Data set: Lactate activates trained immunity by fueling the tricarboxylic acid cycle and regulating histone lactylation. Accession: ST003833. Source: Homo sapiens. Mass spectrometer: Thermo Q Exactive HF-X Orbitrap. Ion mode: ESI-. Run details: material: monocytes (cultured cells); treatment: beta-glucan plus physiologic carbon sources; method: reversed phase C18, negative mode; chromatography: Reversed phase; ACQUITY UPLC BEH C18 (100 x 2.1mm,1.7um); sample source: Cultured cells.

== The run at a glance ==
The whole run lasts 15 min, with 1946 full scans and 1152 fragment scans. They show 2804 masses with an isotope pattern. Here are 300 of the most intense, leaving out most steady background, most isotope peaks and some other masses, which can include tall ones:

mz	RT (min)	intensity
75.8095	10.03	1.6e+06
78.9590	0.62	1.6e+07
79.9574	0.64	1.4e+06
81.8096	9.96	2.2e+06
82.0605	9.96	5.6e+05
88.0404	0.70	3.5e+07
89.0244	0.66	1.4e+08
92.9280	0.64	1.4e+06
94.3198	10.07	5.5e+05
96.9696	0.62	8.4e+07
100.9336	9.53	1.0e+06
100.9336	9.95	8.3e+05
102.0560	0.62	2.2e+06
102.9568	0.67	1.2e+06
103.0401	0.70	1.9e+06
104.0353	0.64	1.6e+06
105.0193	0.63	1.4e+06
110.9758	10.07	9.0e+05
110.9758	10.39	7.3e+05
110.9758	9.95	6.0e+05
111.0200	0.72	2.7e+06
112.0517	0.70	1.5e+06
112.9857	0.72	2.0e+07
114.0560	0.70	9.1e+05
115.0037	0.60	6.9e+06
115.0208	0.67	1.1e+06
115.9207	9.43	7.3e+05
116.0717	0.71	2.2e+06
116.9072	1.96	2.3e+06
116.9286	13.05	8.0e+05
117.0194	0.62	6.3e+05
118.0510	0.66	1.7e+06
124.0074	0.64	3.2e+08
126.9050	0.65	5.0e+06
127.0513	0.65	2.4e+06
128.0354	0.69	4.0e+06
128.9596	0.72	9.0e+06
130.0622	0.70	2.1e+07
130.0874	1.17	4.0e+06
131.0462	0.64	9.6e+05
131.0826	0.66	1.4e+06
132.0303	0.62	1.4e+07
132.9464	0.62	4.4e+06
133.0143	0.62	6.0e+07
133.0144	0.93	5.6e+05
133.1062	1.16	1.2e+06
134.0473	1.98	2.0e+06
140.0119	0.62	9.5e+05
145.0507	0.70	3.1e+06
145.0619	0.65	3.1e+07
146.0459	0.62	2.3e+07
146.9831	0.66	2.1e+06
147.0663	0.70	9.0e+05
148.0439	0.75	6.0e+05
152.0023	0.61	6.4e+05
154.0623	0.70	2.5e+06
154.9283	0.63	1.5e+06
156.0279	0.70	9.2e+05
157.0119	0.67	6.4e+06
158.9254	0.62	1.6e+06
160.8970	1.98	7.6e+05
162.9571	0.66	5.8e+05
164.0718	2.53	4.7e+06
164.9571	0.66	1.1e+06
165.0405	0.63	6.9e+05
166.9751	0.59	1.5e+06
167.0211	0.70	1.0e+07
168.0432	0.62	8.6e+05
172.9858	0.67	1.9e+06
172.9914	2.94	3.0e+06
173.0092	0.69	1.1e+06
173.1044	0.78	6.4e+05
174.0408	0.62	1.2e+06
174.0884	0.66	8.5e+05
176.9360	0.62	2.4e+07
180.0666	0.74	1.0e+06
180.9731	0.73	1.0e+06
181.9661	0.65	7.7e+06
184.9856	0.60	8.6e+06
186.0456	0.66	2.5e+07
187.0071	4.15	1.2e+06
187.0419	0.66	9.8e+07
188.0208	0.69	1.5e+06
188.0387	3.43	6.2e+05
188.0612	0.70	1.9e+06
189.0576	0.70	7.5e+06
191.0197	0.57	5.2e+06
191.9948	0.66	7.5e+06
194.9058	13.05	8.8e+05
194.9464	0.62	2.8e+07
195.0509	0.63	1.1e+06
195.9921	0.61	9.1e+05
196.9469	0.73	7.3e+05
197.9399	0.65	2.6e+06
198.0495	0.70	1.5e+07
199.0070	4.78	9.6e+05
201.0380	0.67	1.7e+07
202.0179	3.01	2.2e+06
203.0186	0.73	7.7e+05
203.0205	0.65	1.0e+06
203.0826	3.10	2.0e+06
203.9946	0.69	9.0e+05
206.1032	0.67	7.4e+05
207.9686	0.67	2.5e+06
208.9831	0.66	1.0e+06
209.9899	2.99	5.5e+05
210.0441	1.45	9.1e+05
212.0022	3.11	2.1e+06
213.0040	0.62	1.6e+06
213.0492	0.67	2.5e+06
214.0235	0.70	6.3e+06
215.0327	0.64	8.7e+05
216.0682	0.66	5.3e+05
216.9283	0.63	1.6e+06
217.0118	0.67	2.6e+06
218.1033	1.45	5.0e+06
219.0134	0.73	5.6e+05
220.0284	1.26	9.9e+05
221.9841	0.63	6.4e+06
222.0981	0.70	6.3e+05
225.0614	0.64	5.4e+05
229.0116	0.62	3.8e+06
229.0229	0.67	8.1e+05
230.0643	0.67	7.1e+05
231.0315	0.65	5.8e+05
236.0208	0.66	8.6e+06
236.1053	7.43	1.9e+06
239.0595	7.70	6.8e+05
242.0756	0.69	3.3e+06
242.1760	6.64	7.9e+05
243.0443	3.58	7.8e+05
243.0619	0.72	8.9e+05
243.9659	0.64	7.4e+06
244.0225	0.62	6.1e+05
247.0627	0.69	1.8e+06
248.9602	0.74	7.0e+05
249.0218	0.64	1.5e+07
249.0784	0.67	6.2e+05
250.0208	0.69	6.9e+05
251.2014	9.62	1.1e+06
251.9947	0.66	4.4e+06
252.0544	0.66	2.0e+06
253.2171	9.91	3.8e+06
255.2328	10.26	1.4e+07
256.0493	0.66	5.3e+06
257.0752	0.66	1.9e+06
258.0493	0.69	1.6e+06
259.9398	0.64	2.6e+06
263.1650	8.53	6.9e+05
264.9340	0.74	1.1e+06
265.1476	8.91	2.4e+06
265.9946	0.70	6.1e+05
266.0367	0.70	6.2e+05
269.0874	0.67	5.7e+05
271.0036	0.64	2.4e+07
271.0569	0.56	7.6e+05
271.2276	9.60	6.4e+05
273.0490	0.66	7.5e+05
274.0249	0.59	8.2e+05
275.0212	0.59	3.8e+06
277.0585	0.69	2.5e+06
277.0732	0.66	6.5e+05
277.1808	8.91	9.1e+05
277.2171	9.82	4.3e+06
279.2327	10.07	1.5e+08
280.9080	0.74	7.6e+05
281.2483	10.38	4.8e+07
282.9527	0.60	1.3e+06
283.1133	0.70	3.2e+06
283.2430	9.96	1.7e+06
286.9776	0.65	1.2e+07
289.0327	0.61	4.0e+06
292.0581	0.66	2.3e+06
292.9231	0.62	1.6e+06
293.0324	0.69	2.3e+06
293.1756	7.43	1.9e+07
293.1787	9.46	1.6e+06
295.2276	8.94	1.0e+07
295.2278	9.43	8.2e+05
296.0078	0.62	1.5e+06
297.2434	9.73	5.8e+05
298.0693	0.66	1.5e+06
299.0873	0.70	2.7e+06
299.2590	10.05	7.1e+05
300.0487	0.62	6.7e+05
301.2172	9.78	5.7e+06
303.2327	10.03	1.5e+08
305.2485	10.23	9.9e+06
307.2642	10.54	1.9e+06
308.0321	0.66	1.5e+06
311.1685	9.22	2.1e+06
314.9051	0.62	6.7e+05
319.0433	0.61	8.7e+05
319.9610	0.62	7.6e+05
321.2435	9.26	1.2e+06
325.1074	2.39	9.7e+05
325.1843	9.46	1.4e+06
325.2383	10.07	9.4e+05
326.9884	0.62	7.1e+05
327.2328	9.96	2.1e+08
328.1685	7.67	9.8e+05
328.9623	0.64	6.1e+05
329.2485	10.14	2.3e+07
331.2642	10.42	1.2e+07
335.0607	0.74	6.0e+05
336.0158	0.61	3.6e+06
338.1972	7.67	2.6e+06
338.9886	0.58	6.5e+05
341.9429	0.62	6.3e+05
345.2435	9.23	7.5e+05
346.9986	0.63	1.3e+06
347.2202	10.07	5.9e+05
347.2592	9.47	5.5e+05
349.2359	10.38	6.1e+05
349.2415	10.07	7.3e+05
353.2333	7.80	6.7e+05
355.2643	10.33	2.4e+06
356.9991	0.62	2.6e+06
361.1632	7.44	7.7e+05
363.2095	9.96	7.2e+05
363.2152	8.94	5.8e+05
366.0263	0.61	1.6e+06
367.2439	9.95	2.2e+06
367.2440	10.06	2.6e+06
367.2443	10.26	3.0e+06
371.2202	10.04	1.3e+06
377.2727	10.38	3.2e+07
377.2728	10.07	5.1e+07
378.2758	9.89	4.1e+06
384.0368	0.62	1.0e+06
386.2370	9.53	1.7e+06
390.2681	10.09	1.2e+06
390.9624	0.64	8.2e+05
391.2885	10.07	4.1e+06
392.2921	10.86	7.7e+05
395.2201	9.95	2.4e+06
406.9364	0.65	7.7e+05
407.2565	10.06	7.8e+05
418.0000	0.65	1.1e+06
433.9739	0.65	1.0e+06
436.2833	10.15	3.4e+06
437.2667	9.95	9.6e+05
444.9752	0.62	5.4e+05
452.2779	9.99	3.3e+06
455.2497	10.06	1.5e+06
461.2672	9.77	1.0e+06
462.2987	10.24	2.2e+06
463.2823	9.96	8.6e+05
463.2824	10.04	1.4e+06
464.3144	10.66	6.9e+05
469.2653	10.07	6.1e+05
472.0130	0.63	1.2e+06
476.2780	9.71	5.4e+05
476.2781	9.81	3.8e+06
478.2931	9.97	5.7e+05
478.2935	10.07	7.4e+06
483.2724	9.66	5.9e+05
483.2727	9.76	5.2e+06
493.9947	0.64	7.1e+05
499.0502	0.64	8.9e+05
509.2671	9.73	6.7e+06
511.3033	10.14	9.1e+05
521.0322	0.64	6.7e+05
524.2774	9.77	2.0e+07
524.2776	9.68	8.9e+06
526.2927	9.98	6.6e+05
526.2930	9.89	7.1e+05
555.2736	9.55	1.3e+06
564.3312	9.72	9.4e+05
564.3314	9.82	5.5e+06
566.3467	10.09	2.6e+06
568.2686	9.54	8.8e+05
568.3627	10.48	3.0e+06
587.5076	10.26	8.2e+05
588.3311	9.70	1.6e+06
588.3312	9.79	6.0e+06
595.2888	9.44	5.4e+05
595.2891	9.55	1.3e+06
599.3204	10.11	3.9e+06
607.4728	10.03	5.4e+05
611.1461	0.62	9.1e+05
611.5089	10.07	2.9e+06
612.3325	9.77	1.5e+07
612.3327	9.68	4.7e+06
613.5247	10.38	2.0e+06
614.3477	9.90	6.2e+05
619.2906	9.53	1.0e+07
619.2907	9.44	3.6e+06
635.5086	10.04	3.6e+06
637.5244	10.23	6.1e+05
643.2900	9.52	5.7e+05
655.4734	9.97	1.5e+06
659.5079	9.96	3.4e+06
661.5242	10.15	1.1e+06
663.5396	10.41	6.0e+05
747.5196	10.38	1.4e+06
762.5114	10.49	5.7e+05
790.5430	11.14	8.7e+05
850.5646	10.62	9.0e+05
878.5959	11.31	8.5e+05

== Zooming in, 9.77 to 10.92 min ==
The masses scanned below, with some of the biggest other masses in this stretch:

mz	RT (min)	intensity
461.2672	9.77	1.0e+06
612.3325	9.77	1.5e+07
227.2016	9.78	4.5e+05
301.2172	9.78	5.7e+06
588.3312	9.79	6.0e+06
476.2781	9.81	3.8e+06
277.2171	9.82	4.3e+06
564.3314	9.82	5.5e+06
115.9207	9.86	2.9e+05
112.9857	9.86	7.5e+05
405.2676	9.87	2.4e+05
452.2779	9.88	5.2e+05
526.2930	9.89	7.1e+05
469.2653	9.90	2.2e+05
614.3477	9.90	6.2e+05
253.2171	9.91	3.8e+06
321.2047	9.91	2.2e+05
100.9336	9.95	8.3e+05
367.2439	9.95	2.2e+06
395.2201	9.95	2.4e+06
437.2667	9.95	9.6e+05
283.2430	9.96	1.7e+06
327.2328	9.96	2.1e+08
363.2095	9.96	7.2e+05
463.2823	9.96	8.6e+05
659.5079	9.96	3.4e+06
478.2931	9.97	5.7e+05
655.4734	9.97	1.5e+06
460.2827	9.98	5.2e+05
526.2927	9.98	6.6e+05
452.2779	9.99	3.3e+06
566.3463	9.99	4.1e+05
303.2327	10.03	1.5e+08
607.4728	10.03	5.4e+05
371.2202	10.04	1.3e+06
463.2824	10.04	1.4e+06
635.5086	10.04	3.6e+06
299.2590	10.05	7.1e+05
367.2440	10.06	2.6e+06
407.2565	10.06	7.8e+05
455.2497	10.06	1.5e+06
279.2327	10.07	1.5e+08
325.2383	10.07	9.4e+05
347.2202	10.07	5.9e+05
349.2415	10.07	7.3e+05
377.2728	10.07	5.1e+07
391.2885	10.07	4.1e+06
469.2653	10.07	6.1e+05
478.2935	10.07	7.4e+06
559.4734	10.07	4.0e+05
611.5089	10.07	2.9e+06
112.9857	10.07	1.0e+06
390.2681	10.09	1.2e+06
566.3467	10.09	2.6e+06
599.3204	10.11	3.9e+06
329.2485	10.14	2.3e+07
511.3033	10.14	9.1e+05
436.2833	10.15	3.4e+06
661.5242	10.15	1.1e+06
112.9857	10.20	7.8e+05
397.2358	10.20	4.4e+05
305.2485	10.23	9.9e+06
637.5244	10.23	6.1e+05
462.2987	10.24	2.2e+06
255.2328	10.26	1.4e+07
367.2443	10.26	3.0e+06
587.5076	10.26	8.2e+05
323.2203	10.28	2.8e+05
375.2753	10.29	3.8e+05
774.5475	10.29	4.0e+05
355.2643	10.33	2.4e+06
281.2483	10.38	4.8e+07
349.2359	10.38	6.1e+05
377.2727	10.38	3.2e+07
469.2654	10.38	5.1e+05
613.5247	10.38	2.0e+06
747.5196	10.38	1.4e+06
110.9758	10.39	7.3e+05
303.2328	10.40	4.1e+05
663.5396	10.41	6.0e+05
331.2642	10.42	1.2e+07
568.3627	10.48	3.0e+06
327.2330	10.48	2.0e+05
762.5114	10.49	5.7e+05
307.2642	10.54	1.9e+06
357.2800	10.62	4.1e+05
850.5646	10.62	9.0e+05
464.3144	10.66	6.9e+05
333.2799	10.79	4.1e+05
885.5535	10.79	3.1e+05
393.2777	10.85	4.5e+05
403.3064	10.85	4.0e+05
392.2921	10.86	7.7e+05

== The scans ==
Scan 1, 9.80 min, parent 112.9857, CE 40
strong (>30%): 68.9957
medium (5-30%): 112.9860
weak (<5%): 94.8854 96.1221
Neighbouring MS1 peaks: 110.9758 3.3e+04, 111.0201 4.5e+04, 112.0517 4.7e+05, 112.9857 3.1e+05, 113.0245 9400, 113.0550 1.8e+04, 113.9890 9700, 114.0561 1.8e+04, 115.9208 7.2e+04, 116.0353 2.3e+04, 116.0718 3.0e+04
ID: [M-H]- of C2HF3O2; best candidate, uncertain: Trifluoroacetic acid, O=C(O)C(F)(F)F. (p = 0.53).
Candidates for C2HF3O2 [M-H]-, with the chance of each:
Trifluoroacetic acid, O=C(O)C(F)(F)F 0.53
2,2-difluoro-2-hydroxyacetyl fluoride, O=C(F)C(O)(F)F 0.10
3,3,4-trifluorodioxetane, FC1OOC1(F)F 0.04
other 0.33

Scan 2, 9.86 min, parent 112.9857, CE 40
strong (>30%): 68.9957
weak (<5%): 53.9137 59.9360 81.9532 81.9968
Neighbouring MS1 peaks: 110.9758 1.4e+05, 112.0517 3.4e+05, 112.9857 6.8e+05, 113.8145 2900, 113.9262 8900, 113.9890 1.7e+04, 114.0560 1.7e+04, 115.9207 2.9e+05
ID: [M-H]- of C2HF3O2; best candidate, uncertain: Trifluoroacetic acid, O=C(O)C(F)(F)F. (p = 0.53).
Candidates for C2HF3O2 [M-H]-, with the chance of each:
Trifluoroacetic acid, O=C(O)C(F)(F)F 0.53
2,2-difluoro-2-hydroxyacetyl fluoride, O=C(F)C(O)(F)F 0.10
3,3,4-trifluorodioxetane, FC1OOC1(F)F 0.05
other 0.32

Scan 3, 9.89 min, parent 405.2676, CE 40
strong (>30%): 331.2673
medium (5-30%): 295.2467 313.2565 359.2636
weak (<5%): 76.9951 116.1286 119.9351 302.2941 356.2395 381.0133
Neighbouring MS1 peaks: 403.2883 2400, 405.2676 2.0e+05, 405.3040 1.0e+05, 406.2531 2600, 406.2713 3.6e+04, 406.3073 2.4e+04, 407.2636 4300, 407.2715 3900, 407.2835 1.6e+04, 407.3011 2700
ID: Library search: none. Tentative formulas, best first: C21H41O5S- 0.44. Losses from the precursor: C2H2O3 to 331.2673.

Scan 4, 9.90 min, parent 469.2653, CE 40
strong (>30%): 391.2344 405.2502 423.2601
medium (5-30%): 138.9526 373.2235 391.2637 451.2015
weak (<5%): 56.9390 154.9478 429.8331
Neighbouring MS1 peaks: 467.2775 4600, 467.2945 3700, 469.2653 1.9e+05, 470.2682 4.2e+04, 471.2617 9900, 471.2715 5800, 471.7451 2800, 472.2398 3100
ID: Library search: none. Tentative formulas, best first: C21H41O11- 0.90. Losses from the precursor: CH2O2 to 423.2601, CH2O2 + H2O to 405.2502.

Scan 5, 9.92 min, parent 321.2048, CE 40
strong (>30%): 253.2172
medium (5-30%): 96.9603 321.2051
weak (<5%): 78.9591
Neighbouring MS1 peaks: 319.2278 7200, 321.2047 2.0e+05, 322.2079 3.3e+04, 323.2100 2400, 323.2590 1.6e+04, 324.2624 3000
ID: Ion formula probably C17H30NaO4-. Another ion of the same compound would help confirm this. (p = 0.89)

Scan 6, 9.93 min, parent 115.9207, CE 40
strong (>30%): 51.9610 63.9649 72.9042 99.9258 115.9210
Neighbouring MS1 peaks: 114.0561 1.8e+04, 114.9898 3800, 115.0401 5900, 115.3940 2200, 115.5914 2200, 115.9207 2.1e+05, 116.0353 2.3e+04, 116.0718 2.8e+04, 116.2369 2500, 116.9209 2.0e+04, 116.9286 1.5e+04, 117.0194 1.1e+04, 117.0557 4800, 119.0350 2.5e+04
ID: Reads as inorganic or metal-containing ion. (p = 0.65)

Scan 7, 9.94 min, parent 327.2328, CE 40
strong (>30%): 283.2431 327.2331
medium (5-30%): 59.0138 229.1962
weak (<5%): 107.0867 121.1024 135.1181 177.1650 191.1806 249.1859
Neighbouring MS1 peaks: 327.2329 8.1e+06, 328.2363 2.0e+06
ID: C22H32O2, seen as [M-H]-: FA 22:6. The chain is known only by its carbons and double bonds.

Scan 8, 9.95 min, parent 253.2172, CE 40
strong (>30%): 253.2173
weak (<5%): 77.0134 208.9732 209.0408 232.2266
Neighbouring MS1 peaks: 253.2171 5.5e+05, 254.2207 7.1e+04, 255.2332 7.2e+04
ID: The ion is C16H29O2-.

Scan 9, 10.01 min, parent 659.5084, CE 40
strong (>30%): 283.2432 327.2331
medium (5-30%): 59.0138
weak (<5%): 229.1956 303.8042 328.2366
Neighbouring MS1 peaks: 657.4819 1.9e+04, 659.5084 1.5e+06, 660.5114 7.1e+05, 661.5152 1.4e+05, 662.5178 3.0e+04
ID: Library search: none. Tentative formulas, best first: C37H71O9- 0.59. Top candidate: [M-H]- of C37H72O9.

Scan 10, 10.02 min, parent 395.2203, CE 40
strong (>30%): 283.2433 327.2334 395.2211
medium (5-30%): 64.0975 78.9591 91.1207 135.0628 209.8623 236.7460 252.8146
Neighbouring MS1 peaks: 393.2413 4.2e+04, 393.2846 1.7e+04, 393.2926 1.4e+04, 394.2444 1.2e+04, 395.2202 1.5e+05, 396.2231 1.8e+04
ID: Comes out with scan 7, and together they fit one molecule, C22H32O2, as [M-H]- there and [M-H+HCOONa]- here. The ion is then C23H32NaO4-.

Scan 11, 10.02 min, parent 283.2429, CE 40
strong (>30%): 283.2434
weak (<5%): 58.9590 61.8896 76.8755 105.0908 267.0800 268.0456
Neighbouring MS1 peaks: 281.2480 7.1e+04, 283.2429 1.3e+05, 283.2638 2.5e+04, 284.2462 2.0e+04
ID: Appears at about the same time as scan 7, which has this ion among its fragments, so it may be a piece broken off in the ion source. From this scan alone: The ion is C21H31-. This scan alone may not settle the call.

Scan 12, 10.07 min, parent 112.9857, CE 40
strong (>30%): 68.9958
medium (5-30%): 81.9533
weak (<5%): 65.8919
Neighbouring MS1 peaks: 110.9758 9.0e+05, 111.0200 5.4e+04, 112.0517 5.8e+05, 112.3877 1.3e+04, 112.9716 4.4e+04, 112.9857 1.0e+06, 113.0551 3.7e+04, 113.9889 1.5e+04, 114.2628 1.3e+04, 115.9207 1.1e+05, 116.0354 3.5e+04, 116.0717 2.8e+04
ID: [M-H]- of C2HF3O2; best candidate, uncertain: Trifluoroacetic acid, O=C(O)C(F)(F)F. (p = 0.53).
Candidates for C2HF3O2 [M-H]-, with the chance of each:
Trifluoroacetic acid, O=C(O)C(F)(F)F 0.53
2,2-difluoro-2-hydroxyacetyl fluoride, O=C(F)C(O)(F)F 0.10
difluoromethyl carbonofluoridate, O=C(F)OC(F)F 0.05
other 0.32

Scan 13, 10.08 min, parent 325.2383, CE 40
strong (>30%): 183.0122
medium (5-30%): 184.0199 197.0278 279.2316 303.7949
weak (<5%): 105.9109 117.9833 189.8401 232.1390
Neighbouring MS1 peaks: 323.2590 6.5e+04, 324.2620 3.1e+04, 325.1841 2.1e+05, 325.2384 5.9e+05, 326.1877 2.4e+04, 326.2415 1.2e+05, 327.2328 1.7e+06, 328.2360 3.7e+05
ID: The ion is C19H33O4-. Another ion of the same compound would help confirm this.

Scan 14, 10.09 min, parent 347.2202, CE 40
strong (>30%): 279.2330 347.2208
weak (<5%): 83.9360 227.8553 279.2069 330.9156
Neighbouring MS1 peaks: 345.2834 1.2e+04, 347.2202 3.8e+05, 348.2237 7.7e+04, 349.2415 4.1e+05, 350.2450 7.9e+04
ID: Comes out with scan 13, and the two masses fit one molecule, C18H32O2, as [M+HCOO]- there and [M-H+HCOONa]- here. Likely the lipid FA 18:2 (C18H32O2, [M-H+HCOONa]-). Another ion of the same compound would help confirm this. (p = 0.80)

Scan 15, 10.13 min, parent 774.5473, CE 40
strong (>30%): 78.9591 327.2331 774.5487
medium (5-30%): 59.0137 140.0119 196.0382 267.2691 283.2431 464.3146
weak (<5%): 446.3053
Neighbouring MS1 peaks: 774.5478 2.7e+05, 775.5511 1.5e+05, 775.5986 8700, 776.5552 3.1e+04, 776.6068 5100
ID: A weak lead: PE O-40:7, C45H78NO7P, [M-H]-. (p = 0.58)

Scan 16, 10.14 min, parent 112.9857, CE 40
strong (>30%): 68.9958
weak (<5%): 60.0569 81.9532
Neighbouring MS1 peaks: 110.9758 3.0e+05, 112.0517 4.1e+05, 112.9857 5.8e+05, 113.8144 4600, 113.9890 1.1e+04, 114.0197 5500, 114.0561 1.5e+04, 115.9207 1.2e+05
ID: [M-H]- of C2HF3O2; best candidate, uncertain: Trifluoroacetic acid, O=C(O)C(F)(F)F. (p = 0.53).
Candidates for C2HF3O2 [M-H]-, with the chance of each:
Trifluoroacetic acid, O=C(O)C(F)(F)F 0.53
2,2-difluoro-2-hydroxyacetyl fluoride, O=C(F)C(O)(F)F 0.09
difluoromethyl carbonofluoridate, O=C(F)OC(F)F 0.04
other 0.34

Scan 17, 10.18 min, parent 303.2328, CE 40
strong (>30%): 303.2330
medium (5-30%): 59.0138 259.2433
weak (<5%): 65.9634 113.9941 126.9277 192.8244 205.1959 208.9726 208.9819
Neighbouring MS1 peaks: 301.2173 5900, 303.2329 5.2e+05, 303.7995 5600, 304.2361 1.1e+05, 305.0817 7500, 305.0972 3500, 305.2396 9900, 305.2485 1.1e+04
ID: Ion formula probably C20H31O2-. This scan alone may not settle the call. (p = 0.84)

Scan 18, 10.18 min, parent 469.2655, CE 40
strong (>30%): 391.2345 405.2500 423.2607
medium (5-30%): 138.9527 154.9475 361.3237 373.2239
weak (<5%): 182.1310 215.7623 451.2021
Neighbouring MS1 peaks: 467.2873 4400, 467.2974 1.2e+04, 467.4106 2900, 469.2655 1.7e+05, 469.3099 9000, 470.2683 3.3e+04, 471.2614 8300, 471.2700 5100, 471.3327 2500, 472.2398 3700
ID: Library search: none. Tentative formulas, best first: C21H41O11- 0.90. Losses from the precursor: CH2O2 to 423.2607, CH2O2 + H2O to 405.2500.

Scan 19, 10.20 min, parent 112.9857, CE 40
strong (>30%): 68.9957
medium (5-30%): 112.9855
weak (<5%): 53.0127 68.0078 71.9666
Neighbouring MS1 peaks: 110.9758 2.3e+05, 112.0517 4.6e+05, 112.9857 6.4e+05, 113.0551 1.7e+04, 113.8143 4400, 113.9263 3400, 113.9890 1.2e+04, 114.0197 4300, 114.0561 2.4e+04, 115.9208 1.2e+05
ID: [M-H]- of C2HF3O2; best candidate, uncertain: Trifluoroacetic acid, O=C(O)C(F)(F)F. (p = 0.53).
Candidates for C2HF3O2 [M-H]-, with the chance of each:
Trifluoroacetic acid, O=C(O)C(F)(F)F 0.53
2,2-difluoro-2-hydroxyacetyl fluoride, O=C(F)C(O)(F)F 0.10
3,3,4-trifluorodioxetane, FC1OOC1(F)F 0.04
other 0.33

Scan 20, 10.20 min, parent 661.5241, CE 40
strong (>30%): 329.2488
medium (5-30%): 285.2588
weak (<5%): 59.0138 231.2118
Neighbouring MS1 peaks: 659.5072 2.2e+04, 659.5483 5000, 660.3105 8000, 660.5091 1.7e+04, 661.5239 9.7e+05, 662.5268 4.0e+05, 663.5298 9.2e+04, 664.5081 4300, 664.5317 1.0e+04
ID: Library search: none. Tentative formulas, best first: C37H73O9- 0.60.

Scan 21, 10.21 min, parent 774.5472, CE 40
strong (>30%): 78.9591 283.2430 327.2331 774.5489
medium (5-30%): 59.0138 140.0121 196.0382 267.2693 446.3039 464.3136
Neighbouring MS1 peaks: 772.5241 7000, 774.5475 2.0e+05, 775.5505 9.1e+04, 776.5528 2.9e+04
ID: A weak lead: PE O-40:7, C45H78NO7P, [M-H]-. (p = 0.58)

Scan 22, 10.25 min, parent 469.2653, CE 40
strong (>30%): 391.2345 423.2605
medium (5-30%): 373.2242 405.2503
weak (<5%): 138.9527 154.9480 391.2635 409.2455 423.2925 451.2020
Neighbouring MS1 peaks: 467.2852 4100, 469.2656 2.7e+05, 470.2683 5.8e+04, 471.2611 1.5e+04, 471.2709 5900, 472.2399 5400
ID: Assigned ions: 423.2605 C20H39O9-, 391.2345 C19H35O8-. Precursor ion composition C21H41O11-; no structure assigned.

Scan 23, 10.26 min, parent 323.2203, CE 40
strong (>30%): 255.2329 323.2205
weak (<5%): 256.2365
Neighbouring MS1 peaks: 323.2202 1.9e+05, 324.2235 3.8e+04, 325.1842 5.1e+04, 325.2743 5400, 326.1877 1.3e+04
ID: Ion formula probably C17H32NaO4-. Another ion of the same compound would help confirm this. (p = 0.77)

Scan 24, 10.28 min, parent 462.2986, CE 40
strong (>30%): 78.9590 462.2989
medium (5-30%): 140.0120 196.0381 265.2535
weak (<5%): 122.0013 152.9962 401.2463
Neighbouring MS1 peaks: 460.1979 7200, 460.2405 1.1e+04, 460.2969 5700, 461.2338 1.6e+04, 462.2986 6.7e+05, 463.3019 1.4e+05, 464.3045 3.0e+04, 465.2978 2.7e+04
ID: C23H45NO6P-; most likely C23H46NO6P as [M-H]-. No structure assigned. (p = 1.00)

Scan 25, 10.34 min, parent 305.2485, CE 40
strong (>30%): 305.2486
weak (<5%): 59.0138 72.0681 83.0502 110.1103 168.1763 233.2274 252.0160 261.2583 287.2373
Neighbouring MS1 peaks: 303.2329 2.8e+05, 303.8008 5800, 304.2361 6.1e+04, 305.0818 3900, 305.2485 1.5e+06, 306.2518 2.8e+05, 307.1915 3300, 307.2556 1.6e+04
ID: The ion is C20H33O2-. (p = 1.00) Likely class: Fatty Acyls.

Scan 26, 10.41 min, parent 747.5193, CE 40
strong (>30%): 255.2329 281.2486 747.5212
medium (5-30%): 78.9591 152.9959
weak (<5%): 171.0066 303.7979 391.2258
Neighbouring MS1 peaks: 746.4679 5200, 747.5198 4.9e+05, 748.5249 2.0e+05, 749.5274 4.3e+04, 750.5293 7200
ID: phosphatidylglycerol (or its isomer BMP); PG 16:0_18:1; C40H77O10P; [M-H]-.

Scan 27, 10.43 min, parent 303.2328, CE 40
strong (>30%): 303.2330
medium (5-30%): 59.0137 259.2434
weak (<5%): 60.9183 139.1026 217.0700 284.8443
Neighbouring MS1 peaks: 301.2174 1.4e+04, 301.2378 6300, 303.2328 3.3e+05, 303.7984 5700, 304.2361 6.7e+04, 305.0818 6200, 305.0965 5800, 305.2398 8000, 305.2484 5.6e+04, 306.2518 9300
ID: Fragment formulas: 259.2434 C19H31-, 59.0137 C2H3O2-. The ion is C20H31O2-. May be an in-source fragment. (p = 0.93)

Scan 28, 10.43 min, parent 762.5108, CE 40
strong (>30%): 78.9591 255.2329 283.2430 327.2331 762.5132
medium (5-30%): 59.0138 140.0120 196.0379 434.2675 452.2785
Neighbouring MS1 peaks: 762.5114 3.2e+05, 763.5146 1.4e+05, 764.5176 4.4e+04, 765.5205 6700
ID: Fragments are those of a phosphatidylethanolamine. Mass fits PE 16:0_22:6, C43H74NO8P, as [M-H]-.

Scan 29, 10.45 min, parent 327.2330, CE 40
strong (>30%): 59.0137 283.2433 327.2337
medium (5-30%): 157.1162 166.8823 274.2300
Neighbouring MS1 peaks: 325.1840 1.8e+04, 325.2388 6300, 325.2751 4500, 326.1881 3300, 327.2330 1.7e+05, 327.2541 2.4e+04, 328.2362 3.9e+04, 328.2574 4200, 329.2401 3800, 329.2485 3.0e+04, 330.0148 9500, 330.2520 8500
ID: Peaks explained: 283.2433 C21H31-, 59.0137 C2H3O2-. The ion is C22H31O2-. May be an in-source fragment. (p = 0.98)

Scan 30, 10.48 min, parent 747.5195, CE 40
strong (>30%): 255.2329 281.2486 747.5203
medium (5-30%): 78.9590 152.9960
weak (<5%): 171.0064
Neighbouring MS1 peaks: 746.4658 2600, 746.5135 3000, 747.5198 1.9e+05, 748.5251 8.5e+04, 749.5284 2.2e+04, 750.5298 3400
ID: Fragments are those of a phosphatidylglycerol (or its isomer BMP). Mass fits PG 16:0_18:1, C40H77O10P, as [M-H]-.

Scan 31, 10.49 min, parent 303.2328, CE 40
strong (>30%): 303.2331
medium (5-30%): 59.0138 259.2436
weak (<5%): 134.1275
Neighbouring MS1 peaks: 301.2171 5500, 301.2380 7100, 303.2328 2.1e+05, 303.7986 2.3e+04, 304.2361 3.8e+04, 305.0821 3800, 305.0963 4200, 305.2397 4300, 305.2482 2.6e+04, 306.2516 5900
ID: Fragment formulas: 259.2436 C19H31-, 59.0138 C2H3O2-. The ion is C20H31O2-. (p = 0.97) Likely class: Fatty Acyls. May be an in-source fragment.

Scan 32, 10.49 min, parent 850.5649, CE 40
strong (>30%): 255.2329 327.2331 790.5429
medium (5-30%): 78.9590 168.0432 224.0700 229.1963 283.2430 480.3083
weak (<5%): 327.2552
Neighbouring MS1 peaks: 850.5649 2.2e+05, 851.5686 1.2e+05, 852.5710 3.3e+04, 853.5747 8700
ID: phosphatidylcholine; PC 16:0_22:6; C46H80NO8P; [M+HCOO]-.

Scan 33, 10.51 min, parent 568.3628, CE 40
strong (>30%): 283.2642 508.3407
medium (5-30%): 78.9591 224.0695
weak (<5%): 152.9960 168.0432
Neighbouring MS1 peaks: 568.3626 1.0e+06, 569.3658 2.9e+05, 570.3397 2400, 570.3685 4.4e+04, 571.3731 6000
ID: Fragments are those of a lysophosphatidylcholine. Mass fits LPC 18:0, C26H54NO7P, as [M+HCOO]-. Branching and the place of the chain on the backbone are not determined.

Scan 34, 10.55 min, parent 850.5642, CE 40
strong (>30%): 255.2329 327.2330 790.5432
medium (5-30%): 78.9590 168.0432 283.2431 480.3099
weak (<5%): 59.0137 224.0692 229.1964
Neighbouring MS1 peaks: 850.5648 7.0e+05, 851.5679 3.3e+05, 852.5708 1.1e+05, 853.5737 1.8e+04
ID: Fragment formulas: 790.5432 C45H77NO8P-, 327.2330 C22H31O2-. Lipid: PC 16:0_22:6 (C46H80NO8P, [M+HCOO]-).

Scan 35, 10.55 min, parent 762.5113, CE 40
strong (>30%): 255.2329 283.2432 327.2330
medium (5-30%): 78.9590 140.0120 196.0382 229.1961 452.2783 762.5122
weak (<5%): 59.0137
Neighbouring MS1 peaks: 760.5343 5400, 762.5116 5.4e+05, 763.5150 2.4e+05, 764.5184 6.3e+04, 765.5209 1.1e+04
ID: Fragments are those of a phosphatidylethanolamine. Mass fits PE 16:0_22:6, C43H74NO8P, as [M-H]-.

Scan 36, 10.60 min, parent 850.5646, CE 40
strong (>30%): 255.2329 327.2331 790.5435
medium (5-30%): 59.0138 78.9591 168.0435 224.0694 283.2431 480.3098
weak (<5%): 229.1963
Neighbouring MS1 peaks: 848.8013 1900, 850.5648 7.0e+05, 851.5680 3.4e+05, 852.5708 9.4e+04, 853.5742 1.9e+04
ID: Fragments: 327.2331 C22H31O2-, 255.2329 C16H31O2-, 78.9591 O3P-. PC 16:0_22:6, C46H80NO8P, [M+HCOO]-; phosphatidylcholine by its class-specific fragments.

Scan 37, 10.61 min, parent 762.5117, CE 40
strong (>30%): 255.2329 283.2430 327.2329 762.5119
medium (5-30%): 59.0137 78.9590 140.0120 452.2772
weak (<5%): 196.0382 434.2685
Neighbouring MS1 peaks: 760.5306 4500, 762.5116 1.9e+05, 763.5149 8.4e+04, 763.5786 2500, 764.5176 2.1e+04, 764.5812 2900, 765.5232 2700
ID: [M-H]- of PE 16:0_22:6, C43H74NO8P (rule-based lipid annotation). Chain lengths come from the fragments; sn-positions and double-bond positions are open.

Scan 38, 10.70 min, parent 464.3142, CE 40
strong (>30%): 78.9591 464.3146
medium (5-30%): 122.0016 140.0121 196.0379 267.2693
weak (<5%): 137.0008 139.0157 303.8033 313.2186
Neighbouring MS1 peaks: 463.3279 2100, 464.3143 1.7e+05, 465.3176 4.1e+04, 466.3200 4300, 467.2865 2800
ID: The ion is C23H47NO6P-. (p = 1.00) Likely class: Glycerophospholipids.

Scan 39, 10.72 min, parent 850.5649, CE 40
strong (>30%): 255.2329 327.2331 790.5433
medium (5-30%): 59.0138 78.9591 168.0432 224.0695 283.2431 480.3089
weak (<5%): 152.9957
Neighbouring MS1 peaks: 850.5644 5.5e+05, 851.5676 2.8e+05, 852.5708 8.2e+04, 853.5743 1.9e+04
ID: Fragments: 790.5433 C45H77NO8P-, 480.3089 C23H47NO7P-, 327.2331 C22H31O2-, 283.2431 C21H31-, 255.2329 C16H31O2-, 78.9591 O3P-. [M+HCOO]- of PC 16:0_22:6, C46H80NO8P (rule-based lipid annotation).

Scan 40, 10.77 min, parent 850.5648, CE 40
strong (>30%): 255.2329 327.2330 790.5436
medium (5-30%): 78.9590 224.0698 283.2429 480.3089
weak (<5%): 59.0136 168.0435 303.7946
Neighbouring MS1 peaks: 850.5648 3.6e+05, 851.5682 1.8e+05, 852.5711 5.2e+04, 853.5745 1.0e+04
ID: [M+HCOO]- of PC 16:0_22:6, C46H80NO8P (rule-based lipid annotation).

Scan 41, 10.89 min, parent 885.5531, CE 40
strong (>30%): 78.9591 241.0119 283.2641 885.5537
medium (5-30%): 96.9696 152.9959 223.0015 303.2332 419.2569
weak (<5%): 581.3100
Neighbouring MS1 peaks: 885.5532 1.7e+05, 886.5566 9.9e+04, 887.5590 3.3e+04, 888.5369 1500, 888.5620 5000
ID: Fragments are those of a phosphatidylinositol. Mass fits PI 18:0_20:4, C47H83O13P, as [M-H]-.

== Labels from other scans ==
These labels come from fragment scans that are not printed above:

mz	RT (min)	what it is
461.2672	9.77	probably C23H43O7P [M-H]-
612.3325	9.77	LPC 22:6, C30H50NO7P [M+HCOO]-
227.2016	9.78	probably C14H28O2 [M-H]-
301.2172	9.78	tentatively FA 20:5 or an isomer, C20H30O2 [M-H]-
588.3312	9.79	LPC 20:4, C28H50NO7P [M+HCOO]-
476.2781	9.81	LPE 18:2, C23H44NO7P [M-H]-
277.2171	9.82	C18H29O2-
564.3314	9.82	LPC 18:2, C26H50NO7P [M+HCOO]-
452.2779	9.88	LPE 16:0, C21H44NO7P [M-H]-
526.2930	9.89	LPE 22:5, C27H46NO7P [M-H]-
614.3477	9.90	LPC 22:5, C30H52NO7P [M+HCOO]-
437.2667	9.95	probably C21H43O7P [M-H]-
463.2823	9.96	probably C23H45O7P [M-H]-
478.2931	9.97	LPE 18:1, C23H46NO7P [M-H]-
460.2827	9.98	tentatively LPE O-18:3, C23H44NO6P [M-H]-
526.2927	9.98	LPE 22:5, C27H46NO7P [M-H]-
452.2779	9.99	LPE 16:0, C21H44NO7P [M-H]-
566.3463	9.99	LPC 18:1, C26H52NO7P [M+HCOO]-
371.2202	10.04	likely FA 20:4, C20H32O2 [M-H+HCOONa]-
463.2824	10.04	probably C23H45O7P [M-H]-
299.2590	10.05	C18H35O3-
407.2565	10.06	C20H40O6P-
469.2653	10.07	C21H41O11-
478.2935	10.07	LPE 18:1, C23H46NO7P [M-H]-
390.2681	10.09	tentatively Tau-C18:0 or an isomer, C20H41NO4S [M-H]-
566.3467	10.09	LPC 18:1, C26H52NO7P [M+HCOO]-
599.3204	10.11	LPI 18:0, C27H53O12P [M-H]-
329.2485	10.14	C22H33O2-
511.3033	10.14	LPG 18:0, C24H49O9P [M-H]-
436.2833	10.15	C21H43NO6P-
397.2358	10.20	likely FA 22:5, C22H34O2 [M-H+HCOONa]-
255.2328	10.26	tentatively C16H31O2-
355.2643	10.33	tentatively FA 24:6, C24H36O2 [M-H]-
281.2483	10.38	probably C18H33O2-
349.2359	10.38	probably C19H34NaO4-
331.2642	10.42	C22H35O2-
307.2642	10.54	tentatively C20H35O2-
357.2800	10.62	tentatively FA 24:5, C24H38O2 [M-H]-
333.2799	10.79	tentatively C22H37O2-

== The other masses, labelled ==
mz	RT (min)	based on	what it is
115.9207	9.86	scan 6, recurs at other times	probably an inorganic or metal-containing ion (perhaps background, or a peak's tail)
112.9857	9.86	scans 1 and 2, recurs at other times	tentatively Trifluoroacetic acid, C2HF3O2 [M-H]-, usually a lab contaminant (perhaps background, or a peak's tail)
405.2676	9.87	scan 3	unknown
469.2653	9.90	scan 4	unknown
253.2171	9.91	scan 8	probably C16H29O2-
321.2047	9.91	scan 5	tentatively C17H30NaO4-
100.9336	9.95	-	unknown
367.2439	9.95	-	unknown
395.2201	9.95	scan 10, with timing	probably [M-H+HCOONa]- of the molecule that gives 327.2328 (putatively FA 22:6)
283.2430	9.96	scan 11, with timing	C21H31-, probably an in-source fragment of the molecule that gives 327.2328 (putatively FA 22:6)
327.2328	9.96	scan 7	putatively FA 22:6, C22H32O2 [M-H]-
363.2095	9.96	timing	probably [M+Cl]- of the molecule that gives 327.2328 (putatively FA 22:6)
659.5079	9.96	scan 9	unknown
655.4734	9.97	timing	probably [2M-H]- of the molecule that gives 327.2328 (putatively FA 22:6)
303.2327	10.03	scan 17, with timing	probably [M-H]- of the molecule that gives 371.2202 (likely FA 20:4)
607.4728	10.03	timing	probably [2M-H]- of the molecule that gives 371.2202 (likely FA 20:4)
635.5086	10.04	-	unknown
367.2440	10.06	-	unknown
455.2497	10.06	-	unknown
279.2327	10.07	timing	probably [M-H]- of the molecule that gives 347.2202 (likely FA 18:2)
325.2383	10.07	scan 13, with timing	probably [M+HCOO]- of the molecule that gives 347.2202 (likely FA 18:2)
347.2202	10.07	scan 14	likely FA 18:2, C18H32O2 [M-H+HCOONa]-
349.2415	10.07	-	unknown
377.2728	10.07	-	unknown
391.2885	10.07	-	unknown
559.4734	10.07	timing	probably [2M-H]- of the molecule that gives 347.2202 (likely FA 18:2)
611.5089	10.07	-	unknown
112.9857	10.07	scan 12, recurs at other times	tentatively Trifluoroacetic acid, C2HF3O2 [M-H]-, usually a lab contaminant (perhaps background, or a peak's tail)
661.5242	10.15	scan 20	unknown
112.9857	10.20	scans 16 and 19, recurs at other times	tentatively Trifluoroacetic acid, C2HF3O2 [M-H]-, usually a lab contaminant (perhaps background, or a peak's tail)
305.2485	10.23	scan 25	C20H33O2-
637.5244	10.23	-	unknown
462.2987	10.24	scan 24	probably C23H46NO6P [M-H]-
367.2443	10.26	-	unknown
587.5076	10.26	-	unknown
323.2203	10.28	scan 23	tentatively C17H32NaO4-
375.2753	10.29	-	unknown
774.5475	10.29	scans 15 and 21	tentatively PE O-40:7, C45H78NO7P [M-H]-
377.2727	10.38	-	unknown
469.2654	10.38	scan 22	C21H41O11-
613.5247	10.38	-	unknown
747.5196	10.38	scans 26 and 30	PG 16:0_18:1 or its isomer BMP, C40H77O10P [M-H]-
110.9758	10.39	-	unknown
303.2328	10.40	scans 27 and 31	C20H31O2-
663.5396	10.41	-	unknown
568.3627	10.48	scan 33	LPC 18:0, C26H54NO7P [M+HCOO]-
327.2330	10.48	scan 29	C22H31O2-
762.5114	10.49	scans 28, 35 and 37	PE 16:0_22:6, C43H74NO8P [M-H]-
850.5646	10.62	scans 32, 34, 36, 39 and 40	PC 16:0_22:6, C46H80NO8P [M+HCOO]-
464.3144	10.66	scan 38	C23H47NO6P-
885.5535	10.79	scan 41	PI 18:0_20:4, C47H83O13P [M-H]-
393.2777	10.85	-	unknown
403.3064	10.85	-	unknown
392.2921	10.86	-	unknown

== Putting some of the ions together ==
- At 9.96 min, 5 masses probably come from one molecule, putatively FA 22:6 (C22H32O2): 327.2328 [M-H]-, 363.2095 [M+Cl]-, 395.2201 [M-H+HCOONa]-, 655.4734 [2M-H]- and 283.2430 fragment.
- At 10.04 min, 3 masses probably come from one molecule, likely FA 20:4 (C20H32O2): 371.2202 [M-H+HCOONa]-, 303.2327 [M-H]- and 607.4728 [2M-H]-.
- At 10.07 min, 4 masses probably come from one molecule, likely FA 18:2 (C18H32O2): 347.2202 [M-H+HCOONa]-, 279.2327 [M-H]-, 325.2383 [M+HCOO]- and 559.4734 [2M-H]-.